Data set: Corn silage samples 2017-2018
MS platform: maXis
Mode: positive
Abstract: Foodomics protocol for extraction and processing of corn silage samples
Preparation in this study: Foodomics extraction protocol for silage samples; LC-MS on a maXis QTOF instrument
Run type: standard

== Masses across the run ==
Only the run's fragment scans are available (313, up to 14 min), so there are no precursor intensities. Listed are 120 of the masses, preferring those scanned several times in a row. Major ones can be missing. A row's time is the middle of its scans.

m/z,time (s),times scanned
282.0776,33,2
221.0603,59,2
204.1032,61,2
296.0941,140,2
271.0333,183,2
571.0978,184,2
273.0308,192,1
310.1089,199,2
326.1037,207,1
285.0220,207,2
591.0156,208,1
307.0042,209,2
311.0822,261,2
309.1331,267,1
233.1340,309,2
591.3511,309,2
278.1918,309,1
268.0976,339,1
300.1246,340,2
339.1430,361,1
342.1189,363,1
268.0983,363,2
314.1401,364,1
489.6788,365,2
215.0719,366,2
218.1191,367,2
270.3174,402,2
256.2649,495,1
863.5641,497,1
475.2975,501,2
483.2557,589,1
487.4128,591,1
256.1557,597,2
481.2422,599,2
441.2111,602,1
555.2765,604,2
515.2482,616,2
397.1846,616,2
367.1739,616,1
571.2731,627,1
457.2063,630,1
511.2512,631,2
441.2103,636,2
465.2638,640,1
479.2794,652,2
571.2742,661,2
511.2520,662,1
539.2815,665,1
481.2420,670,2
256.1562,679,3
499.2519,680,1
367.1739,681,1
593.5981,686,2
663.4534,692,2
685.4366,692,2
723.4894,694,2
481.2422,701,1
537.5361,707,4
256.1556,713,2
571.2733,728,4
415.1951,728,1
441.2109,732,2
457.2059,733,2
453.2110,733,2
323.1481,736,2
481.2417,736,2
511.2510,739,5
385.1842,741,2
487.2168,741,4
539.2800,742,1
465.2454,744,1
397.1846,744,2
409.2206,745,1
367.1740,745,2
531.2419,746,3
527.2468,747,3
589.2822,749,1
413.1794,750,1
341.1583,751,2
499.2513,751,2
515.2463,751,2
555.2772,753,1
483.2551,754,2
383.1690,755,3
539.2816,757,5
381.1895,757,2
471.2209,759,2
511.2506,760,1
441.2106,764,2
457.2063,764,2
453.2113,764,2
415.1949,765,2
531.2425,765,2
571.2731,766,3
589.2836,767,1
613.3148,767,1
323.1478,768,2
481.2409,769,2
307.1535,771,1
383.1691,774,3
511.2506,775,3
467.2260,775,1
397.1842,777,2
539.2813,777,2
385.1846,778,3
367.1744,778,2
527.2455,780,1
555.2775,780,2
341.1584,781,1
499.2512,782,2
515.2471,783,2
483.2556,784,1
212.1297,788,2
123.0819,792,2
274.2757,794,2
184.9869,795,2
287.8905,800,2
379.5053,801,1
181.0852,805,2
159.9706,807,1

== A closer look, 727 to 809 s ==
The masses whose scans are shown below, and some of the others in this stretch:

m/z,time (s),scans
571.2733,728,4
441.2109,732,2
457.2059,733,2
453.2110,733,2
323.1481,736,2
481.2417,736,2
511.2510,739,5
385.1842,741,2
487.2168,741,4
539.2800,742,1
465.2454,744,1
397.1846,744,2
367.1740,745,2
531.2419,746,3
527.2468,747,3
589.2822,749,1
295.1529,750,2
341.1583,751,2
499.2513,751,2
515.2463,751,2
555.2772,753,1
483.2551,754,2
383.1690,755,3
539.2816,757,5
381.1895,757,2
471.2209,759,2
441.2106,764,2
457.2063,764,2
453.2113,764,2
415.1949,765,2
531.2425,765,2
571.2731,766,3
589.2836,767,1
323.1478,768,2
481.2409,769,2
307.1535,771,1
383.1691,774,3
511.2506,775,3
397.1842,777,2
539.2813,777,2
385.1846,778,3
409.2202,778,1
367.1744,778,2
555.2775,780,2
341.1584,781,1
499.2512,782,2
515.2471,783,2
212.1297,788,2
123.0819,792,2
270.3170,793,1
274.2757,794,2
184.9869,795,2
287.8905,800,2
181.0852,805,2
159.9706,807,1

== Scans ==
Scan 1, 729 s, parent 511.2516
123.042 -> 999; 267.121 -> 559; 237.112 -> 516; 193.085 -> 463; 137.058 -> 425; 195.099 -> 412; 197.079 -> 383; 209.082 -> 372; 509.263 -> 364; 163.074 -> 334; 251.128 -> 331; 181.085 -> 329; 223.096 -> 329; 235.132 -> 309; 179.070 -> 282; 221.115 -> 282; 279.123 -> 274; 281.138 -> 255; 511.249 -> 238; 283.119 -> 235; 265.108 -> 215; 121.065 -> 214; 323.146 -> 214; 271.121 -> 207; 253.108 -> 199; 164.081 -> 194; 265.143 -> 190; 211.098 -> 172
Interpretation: Ion formula probably C22H35N6O8+. The call may need more than this one scan.
Peaks: m/z 323.146 C12H23N2O8+ (C10H12N4 lost)

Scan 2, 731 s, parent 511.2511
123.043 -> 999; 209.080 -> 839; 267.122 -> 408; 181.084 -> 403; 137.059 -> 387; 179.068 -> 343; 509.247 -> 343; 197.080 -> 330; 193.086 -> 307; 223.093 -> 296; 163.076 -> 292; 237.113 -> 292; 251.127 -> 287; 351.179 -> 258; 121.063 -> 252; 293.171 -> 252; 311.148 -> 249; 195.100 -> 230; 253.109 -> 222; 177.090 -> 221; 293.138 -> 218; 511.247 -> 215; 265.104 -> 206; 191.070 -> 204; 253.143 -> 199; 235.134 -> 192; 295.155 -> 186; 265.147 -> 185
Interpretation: Ion formula probably C22H35N6O8+. The call may need more than this one scan.
Peaks: m/z 163.076 C10H11O2+ | m/z 193.086 C7H9N6O+ | m/z 293.171 C12H25N2O6+
Candidates for C22H34N6O8 [M+H]+, with the chance of each: CC(NC(=O)C1CCCN1C(=O)CNC(=O)C1CC(O)CN1C(=O)C1CCCN1C(=O)CN)C(=O)O: 0.39 | something else: 0.61

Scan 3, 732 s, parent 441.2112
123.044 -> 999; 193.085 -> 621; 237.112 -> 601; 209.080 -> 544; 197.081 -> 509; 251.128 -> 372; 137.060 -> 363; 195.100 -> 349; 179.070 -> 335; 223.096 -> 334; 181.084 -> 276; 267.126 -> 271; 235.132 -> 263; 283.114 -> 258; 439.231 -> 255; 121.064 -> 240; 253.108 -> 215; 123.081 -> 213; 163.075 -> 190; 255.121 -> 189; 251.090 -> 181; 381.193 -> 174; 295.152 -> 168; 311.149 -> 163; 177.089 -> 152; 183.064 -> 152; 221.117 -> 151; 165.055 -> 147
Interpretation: Neutral losses: C2H4O2 to 381.193.

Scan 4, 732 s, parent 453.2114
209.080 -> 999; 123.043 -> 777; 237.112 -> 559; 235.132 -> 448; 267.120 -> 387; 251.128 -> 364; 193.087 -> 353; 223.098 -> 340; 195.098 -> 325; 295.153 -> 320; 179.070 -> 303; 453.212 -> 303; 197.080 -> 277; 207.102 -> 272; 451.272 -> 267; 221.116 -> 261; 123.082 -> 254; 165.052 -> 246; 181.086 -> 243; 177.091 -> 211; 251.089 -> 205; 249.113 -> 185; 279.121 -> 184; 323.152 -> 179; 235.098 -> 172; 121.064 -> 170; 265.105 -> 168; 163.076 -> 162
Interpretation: Likely formula C21H34O9 ([M+Na]+, ion C21H34NaO9+).
Peaks: m/z 221.116 C11H18NaO3+ | m/z 235.098 C13H15O4+ | m/z 265.105 C12H18NaO5+ (C9H16O4 lost) | m/z 279.121 C13H20NaO5+ (C8H14O4 lost) | m/z 453.212 C21H34NaO9+ (precursor)

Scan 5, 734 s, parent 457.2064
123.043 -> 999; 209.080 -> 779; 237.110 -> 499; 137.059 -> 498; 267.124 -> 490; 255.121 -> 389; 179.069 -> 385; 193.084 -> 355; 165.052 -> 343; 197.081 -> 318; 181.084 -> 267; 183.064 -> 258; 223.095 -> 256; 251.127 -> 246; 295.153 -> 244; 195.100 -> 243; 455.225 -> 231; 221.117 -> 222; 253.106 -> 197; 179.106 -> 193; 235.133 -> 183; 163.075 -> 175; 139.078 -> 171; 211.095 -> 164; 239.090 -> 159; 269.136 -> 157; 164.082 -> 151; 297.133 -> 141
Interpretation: Likely formula C20H34O10 ([M+Na]+, ion C20H34NaO10+). A better scan would help confirm this.
Peaks: m/z 139.078 C8H11O2+ | m/z 163.075 C8H12NaO2+ | m/z 165.052 C7H10NaO3+ | m/z 181.084 C8H14NaO3+ | m/z 183.064 C7H12NaO4+ | m/z 193.084 C9H14NaO3+ | m/z 211.095 C9H16NaO4+ | m/z 223.095 C10H16NaO4+ | m/z 253.106 C11H18NaO5+ | m/z 255.121 C11H20NaO5+ | m/z 269.136 C12H22NaO5+ (C8H12O5 lost)

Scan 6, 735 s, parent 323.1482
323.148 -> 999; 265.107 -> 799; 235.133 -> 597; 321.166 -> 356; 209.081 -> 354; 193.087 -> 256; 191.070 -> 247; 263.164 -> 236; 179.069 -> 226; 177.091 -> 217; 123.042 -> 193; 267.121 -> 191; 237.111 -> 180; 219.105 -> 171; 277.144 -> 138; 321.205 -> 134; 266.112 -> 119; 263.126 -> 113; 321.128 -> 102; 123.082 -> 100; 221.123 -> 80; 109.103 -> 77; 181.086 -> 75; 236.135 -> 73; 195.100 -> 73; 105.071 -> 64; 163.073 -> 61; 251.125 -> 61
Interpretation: Likely formula C15H24O6 ([M+Na]+, ion C15H24NaO6+). A better scan would help confirm this.
Peaks: m/z 105.071 C8H9+ | m/z 109.103 C8H13+ | m/z 191.070 C9H12NaO3+ (C6H12O3 lost) | m/z 219.105 C13H15O3+ | m/z 263.126 C13H20NaO4+ (C2H4O2 lost) | m/z 265.107 C12H18NaO5+ (C3H6O lost) | m/z 277.144 C14H22NaO4+ (CH2O2 lost) | m/z 323.148 C15H24NaO6+ (precursor)

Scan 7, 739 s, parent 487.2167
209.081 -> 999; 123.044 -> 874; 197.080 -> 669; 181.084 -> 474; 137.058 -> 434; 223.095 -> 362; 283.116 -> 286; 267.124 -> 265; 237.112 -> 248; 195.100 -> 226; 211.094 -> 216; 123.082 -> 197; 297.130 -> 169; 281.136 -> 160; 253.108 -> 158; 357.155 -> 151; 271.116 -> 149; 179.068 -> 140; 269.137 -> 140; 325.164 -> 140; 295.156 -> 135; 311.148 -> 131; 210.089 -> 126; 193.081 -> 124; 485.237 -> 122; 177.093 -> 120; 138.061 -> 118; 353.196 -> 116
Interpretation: Neutral losses: C6H10O5 to 325.164.

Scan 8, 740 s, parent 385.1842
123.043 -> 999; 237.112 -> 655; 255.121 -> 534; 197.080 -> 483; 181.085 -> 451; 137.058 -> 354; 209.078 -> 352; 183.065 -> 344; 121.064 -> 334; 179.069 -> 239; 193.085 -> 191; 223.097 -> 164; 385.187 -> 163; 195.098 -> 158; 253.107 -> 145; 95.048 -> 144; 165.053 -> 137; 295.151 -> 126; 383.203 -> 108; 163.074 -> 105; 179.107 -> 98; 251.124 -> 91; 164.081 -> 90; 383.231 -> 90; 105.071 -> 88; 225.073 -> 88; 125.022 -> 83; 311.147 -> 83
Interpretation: Ion formula probably C17H30NaO8+.
Peaks: m/z 95.048 C4H8NaO+ | m/z 105.071 C8H9+ | m/z 125.022 C4H6NaO3+ | m/z 163.074 C8H12NaO2+ | m/z 165.053 C7H10NaO3+ | m/z 181.085 C8H14NaO3+ | m/z 183.065 C7H12NaO4+ | m/z 193.085 C9H14NaO3+ (C8H16O5 lost) | m/z 223.097 C10H16NaO4+ (C7H14O4 lost) | m/z 253.107 C11H18NaO5+ (C6H12O3 lost) | m/z 255.121 C11H20NaO5+ (C6H10O3 lost) | m/z 311.147 C14H24NaO6+ (C3H6O2 lost) | m/z 385.187 C17H30NaO8+ (precursor)

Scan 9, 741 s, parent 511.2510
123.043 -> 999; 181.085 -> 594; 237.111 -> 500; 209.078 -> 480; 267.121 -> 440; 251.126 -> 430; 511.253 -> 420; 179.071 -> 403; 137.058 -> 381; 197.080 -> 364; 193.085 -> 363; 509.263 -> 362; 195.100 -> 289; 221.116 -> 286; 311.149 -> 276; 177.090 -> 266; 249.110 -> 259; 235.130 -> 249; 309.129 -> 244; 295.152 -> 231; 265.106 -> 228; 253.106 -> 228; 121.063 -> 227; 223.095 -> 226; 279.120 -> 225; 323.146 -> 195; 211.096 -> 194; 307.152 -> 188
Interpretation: Ion formula probably C22H35N6O8+. The call may need more than this one scan.
Peaks: m/z 323.146 C12H23N2O8+ (C10H12N4 lost) | m/z 511.253 C22H35N6O8+ (precursor)
Candidates for C22H34N6O8 [M+H]+, with the chance of each: CC(NC(=O)C1CCCN1C(=O)CNC(=O)C1CC(O)CN1C(=O)C1CCCN1C(=O)CN)C(=O)O: 0.45 | something else: 0.55

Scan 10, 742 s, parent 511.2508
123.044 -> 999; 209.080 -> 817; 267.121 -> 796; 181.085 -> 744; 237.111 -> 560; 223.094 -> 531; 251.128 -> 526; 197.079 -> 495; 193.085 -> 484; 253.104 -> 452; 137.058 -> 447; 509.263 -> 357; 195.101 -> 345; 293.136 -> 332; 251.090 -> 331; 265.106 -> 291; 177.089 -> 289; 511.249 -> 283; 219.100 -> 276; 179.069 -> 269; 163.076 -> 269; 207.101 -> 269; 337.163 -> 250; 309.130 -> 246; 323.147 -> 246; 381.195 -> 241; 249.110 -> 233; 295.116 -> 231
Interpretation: Ion formula probably C22H35N6O8+. The call may need more than this one scan.
Peaks: m/z 163.076 C10H11O2+ | m/z 181.085 C6H9N6O+ | m/z 293.136 C11H21N2O7+ | m/z 309.130 C11H21N2O8+

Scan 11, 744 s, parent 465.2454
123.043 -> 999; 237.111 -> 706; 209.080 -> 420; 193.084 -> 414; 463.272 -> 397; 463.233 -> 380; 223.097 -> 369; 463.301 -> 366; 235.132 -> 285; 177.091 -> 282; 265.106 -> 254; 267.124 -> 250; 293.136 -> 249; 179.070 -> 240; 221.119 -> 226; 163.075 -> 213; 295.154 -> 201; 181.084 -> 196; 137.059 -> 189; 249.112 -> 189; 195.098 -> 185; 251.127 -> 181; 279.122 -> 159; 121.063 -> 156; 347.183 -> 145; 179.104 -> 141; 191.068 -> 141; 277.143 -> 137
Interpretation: Not annotated.

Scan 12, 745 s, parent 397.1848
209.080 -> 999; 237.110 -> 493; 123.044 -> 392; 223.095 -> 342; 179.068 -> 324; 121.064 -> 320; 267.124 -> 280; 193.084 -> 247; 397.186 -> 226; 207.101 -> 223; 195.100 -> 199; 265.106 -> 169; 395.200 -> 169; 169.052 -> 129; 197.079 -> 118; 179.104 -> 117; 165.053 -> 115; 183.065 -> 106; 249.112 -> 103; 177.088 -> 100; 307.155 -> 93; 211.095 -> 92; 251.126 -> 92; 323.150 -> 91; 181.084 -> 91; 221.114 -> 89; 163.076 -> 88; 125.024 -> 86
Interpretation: Likely formula C18H30O8 ([M+Na]+, ion C18H30NaO8+). A better scan would help confirm this.
Peaks: m/z 125.024 C6H5O3+ | m/z 165.053 C7H10NaO3+ | m/z 169.052 C8H9O4+ | m/z 181.084 C8H14NaO3+ | m/z 183.065 C7H12NaO4+ | m/z 193.084 C9H14NaO3+ | m/z 207.101 C10H16NaO3+ (C8H14O5 lost) | m/z 211.095 C9H16NaO4+ (C9H14O4 lost) | m/z 223.095 C10H16NaO4+ (C8H14O4 lost) | m/z 249.112 C12H18NaO4+ (C6H12O4 lost) | m/z 265.106 C12H18NaO5+ (C6H12O3 lost) | m/z 397.186 C18H30NaO8+ (precursor)

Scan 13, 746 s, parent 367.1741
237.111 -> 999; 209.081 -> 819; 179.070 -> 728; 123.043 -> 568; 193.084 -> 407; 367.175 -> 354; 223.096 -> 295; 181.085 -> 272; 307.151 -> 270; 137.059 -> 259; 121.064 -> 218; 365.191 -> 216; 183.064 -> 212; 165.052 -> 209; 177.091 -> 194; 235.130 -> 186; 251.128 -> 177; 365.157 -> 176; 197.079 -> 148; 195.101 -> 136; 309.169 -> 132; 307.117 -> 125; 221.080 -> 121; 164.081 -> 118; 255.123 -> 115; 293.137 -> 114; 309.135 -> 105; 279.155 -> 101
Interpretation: Ion formula probably C17H28NaO7+. The call may need more than this one scan.
Peaks: m/z 165.052 C7H10NaO3+ | m/z 181.085 C8H14NaO3+ (C9H14O4 lost) | m/z 183.064 C7H12NaO4+ (C10H16O3 lost) | m/z 193.084 C9H14NaO3+ (C8H14O4 lost) | m/z 221.080 C10H14NaO4+ (C7H14O3 lost) | m/z 223.096 C10H16NaO4+ (C7H12O3 lost) | m/z 293.137 C14H22NaO5+ (C3H6O2 lost) | m/z 307.117 C14H20NaO6+ (C3H8O lost) | m/z 309.169 C15H26NaO5+ (C2H2O2 lost) | m/z 367.175 C17H28NaO7+ (precursor)

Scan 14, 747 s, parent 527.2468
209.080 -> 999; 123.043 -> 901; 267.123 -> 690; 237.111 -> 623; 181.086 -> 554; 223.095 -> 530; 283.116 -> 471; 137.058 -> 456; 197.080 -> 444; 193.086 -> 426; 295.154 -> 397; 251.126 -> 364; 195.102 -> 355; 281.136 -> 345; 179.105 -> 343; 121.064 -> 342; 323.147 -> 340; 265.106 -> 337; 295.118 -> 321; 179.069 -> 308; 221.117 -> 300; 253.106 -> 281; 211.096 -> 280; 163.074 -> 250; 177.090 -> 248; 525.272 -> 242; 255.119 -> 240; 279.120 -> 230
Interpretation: Formula candidates: C24H40NaO11+ 0.09.

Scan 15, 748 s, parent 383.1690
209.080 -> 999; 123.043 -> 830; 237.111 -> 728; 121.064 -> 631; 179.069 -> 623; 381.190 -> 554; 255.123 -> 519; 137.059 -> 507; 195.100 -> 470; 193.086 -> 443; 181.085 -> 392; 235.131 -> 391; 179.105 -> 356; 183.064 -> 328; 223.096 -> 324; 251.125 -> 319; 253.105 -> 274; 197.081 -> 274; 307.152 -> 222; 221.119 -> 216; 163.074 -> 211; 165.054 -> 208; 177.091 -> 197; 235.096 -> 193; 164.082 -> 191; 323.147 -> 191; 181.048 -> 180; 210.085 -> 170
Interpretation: Likely formula C17H28O8 ([M+Na]+, ion C17H28NaO8+).
Peaks: m/z 163.074 C8H12NaO2+ | m/z 165.054 C7H10NaO3+ | m/z 181.048 C7H10NaO4+ | m/z 181.085 C8H14NaO3+ | m/z 183.064 C7H12NaO4+ | m/z 223.096 C10H16NaO4+ (C7H12O4 lost) | m/z 235.096 C11H16NaO4+ (C6H12O4 lost) | m/z 253.105 C11H18NaO5+ (C6H10O3 lost) | m/z 307.152 C15H24NaO5+ (C2H4O3 lost) | m/z 323.147 C15H24NaO6+ (C2H4O2 lost)

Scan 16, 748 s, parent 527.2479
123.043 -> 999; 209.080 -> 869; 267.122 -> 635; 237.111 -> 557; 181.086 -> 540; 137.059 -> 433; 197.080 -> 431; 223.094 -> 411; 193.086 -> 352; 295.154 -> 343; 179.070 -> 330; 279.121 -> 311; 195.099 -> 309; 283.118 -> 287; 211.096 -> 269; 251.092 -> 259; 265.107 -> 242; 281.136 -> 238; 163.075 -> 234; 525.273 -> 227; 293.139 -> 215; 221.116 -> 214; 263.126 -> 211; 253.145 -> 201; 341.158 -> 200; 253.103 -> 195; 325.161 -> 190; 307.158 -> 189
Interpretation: Formula candidates: C24H40NaO11+ 0.09.

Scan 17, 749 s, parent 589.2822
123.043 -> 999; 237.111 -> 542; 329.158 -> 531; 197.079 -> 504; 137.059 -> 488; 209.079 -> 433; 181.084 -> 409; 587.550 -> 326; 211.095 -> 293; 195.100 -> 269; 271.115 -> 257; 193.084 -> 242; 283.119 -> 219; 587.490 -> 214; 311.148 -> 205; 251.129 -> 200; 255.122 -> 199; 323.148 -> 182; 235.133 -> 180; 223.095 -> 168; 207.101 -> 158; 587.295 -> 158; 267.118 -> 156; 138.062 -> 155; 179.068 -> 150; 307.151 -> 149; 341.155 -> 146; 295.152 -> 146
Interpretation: Formula candidates: C33H42NaO8+ 0.09.

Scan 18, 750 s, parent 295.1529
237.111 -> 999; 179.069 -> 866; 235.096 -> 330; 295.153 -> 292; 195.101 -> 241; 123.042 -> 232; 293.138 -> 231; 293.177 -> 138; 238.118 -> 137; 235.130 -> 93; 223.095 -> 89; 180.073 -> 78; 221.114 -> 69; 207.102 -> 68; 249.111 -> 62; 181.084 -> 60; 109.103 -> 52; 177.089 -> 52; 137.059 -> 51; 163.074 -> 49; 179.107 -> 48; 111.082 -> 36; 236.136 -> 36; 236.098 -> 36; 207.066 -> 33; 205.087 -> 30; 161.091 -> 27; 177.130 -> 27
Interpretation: Ion formula probably C14H24NaO5+.
Peaks: m/z 109.103 C8H13+ (C6H11NaO5 lost) | m/z 163.074 C8H12NaO2+ (C6H12O3 lost) | m/z 181.084 C8H14NaO3+ (C6H10O2 lost) | m/z 223.095 C10H16NaO4+ (C4H8O lost) | m/z 235.096 C11H16NaO4+ (C3H8O lost) | m/z 249.111 C12H18NaO4+ (C2H6O lost)
Candidates for C14H24O5 [M+Na]+, with the chance of each: 1,2-bis[(4S)-2,2-dimethyl-1,3-dioxolan-4-yl]but-3-en-2-ol, C=CC(O)(CC1COC(C)(C)O1)C1COC(C)(C)O1: 0.16 | something else: 0.84

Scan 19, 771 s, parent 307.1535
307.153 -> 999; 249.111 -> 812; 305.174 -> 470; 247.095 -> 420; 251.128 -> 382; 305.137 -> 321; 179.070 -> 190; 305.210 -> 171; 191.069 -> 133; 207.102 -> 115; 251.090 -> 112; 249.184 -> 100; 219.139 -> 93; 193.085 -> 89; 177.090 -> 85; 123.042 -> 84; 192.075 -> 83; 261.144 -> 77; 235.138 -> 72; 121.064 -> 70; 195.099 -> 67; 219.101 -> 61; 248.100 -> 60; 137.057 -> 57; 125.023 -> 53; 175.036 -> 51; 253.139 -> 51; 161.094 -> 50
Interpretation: Ion formula probably C15H24NaO5+.
Peaks: m/z 161.094 C9H14NaO+ (C6H10O4 lost) | m/z 191.069 C9H12NaO3+ (C6H12O2 lost) | m/z 193.085 C9H14NaO3+ (C6H10O2 lost) | m/z 219.101 C11H16NaO3+ (C4H8O2 lost) | m/z 247.095 C12H16NaO4+ (C3H8O lost) | m/z 249.111 C12H18NaO4+ (C3H6O lost) | m/z 251.090 C11H16NaO5+ (C4H8 lost) | m/z 307.153 C15H24NaO5+ (precursor)

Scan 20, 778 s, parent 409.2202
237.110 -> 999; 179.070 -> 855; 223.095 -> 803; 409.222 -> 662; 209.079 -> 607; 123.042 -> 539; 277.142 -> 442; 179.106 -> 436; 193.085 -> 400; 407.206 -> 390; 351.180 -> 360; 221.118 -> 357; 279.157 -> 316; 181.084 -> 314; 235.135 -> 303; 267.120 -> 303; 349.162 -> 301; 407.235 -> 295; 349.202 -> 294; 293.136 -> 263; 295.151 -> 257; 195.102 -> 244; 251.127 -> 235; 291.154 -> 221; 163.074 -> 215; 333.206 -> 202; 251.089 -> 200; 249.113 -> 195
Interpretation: Ion formula probably C20H34NaO7+. The call may need more than this one scan.
Peaks: m/z 163.074 C8H12NaO2+ | m/z 181.084 C8H14NaO3+ | m/z 193.085 C9H14NaO3+ | m/z 223.095 C10H16NaO4+ (C10H18O3 lost) | m/z 249.113 C12H18NaO4+ (C8H16O3 lost) | m/z 277.142 C14H22NaO4+ (C6H12O3 lost) | m/z 279.157 C14H24NaO4+ (C6H10O3 lost) | m/z 293.136 C14H22NaO5+ (C6H12O2 lost) | m/z 333.206 C18H30NaO4+ (C2H4O3 lost) | m/z 349.162 C17H26NaO6+ (C3H8O lost) | m/z 349.202 C18H30NaO5+ (C2H4O2 lost) | m/z 351.180 C17H28NaO6+ (C3H6O lost) | m/z 409.222 C20H34NaO7+ (precursor)

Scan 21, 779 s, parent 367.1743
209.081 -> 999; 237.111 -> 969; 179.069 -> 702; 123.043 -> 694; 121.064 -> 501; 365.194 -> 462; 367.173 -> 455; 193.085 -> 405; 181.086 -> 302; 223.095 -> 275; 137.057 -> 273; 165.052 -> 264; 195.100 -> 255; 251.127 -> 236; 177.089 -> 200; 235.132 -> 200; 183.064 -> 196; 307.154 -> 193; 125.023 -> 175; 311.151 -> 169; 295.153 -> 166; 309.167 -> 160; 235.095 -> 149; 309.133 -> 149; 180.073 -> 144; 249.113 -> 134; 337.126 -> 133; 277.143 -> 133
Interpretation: Ion formula probably C17H28NaO7+. The call may need more than this one scan.
Peaks: m/z 125.023 C4H6NaO3+ | m/z 183.064 C7H12NaO4+ (C10H16O3 lost) | m/z 193.085 C9H14NaO3+ (C8H14O4 lost) | m/z 223.095 C10H16NaO4+ (C7H12O3 lost) | m/z 235.095 C11H16NaO4+ (C6H12O3 lost) | m/z 277.143 C14H22NaO4+ (C3H6O3 lost) | m/z 307.154 C15H24NaO5+ (C2H4O2 lost) | m/z 309.133 C14H22NaO6+ (C3H6O lost) | m/z 337.126 C15H22NaO7+ (C2H6 lost) | m/z 367.173 C17H28NaO7+ (precursor)

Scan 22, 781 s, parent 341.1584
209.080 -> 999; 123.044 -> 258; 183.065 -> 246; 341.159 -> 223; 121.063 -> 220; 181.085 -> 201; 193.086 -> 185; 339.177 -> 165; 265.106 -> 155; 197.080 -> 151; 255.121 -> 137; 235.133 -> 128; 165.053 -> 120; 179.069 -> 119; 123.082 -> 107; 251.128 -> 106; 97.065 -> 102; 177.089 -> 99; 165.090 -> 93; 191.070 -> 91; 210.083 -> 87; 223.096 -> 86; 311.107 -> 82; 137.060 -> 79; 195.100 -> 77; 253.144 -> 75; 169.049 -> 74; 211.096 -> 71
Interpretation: Ion formula probably C15H26NaO7+. This ion alone may not settle the call.
Peaks: m/z 97.065 C6H9O+ | m/z 165.053 C7H10NaO3+ (C8H16O4 lost) | m/z 165.090 C8H14NaO2+ (C7H12O5 lost) | m/z 169.049 C6H10NaO4+ (C9H16O3 lost) | m/z 181.085 C8H14NaO3+ (C7H12O4 lost) | m/z 183.065 C7H12NaO4+ (C8H14O3 lost) | m/z 191.070 C9H12NaO3+ (C6H14O4 lost) | m/z 193.086 C9H14NaO3+ (C6H12O4 lost) | m/z 211.096 C9H16NaO4+ (C6H10O3 lost) | m/z 223.096 C10H16NaO4+ (C5H10O3 lost) | m/z 255.121 C11H20NaO5+ (C4H6O2 lost) | m/z 265.106 C12H18NaO5+ (C3H8O2 lost) | m/z 341.159 C15H26NaO7+ (precursor)

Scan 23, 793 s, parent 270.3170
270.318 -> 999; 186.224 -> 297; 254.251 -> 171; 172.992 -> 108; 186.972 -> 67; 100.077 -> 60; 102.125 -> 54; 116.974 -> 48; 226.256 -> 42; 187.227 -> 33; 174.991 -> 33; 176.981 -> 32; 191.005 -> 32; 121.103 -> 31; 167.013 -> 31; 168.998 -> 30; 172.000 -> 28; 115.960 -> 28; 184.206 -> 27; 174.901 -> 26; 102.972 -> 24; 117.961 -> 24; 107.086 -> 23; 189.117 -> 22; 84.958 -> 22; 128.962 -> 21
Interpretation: Ion formula probably C18H40N+.

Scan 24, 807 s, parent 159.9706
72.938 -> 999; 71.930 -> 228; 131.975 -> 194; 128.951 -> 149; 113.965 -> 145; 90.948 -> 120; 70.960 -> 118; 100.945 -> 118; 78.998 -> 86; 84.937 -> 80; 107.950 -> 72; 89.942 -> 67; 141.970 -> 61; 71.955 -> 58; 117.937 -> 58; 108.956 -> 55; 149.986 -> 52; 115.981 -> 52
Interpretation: Likely inorganic or metal-containing ion.

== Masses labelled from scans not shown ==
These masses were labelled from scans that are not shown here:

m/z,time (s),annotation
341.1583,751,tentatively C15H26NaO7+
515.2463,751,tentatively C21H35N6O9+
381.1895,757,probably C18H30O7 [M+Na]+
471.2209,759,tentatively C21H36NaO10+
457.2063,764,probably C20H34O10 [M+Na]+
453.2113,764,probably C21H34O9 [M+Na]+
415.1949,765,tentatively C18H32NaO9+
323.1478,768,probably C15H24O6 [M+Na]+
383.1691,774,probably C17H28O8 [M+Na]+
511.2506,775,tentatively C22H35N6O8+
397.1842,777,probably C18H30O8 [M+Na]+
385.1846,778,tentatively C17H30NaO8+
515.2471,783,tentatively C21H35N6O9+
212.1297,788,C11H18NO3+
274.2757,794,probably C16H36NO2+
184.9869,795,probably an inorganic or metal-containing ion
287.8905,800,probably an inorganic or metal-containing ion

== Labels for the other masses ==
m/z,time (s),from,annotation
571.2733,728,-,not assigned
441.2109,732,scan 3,not assigned
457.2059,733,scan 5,probably C20H34O10 [M+Na]+
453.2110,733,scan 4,probably C21H34O9 [M+Na]+
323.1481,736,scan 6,probably C15H24O6 [M+Na]+
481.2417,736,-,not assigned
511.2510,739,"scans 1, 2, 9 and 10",tentatively C22H35N6O8+
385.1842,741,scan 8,tentatively C17H30NaO8+
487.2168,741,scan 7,not assigned
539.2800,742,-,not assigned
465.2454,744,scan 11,not assigned
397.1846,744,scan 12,probably C18H30O8 [M+Na]+
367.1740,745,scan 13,tentatively C17H28NaO7+
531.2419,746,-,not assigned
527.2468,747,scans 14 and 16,not assigned
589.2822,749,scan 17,not assigned
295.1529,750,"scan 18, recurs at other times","tentatively C14H24NaO5+ (perhaps background, or a peak's tail)"
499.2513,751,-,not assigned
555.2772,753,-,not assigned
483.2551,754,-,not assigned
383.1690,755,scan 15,probably C17H28O8 [M+Na]+
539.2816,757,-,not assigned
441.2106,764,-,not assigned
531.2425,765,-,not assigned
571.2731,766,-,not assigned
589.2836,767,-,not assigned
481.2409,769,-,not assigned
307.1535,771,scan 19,tentatively C15H24NaO5+
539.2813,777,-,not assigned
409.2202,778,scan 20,tentatively C20H34NaO7+
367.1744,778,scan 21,tentatively C17H28NaO7+
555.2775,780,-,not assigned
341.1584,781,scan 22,tentatively C15H26NaO7+
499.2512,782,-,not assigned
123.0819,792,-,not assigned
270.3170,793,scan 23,tentatively C18H40N+
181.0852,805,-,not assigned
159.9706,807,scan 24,probably an inorganic or metal-containing ion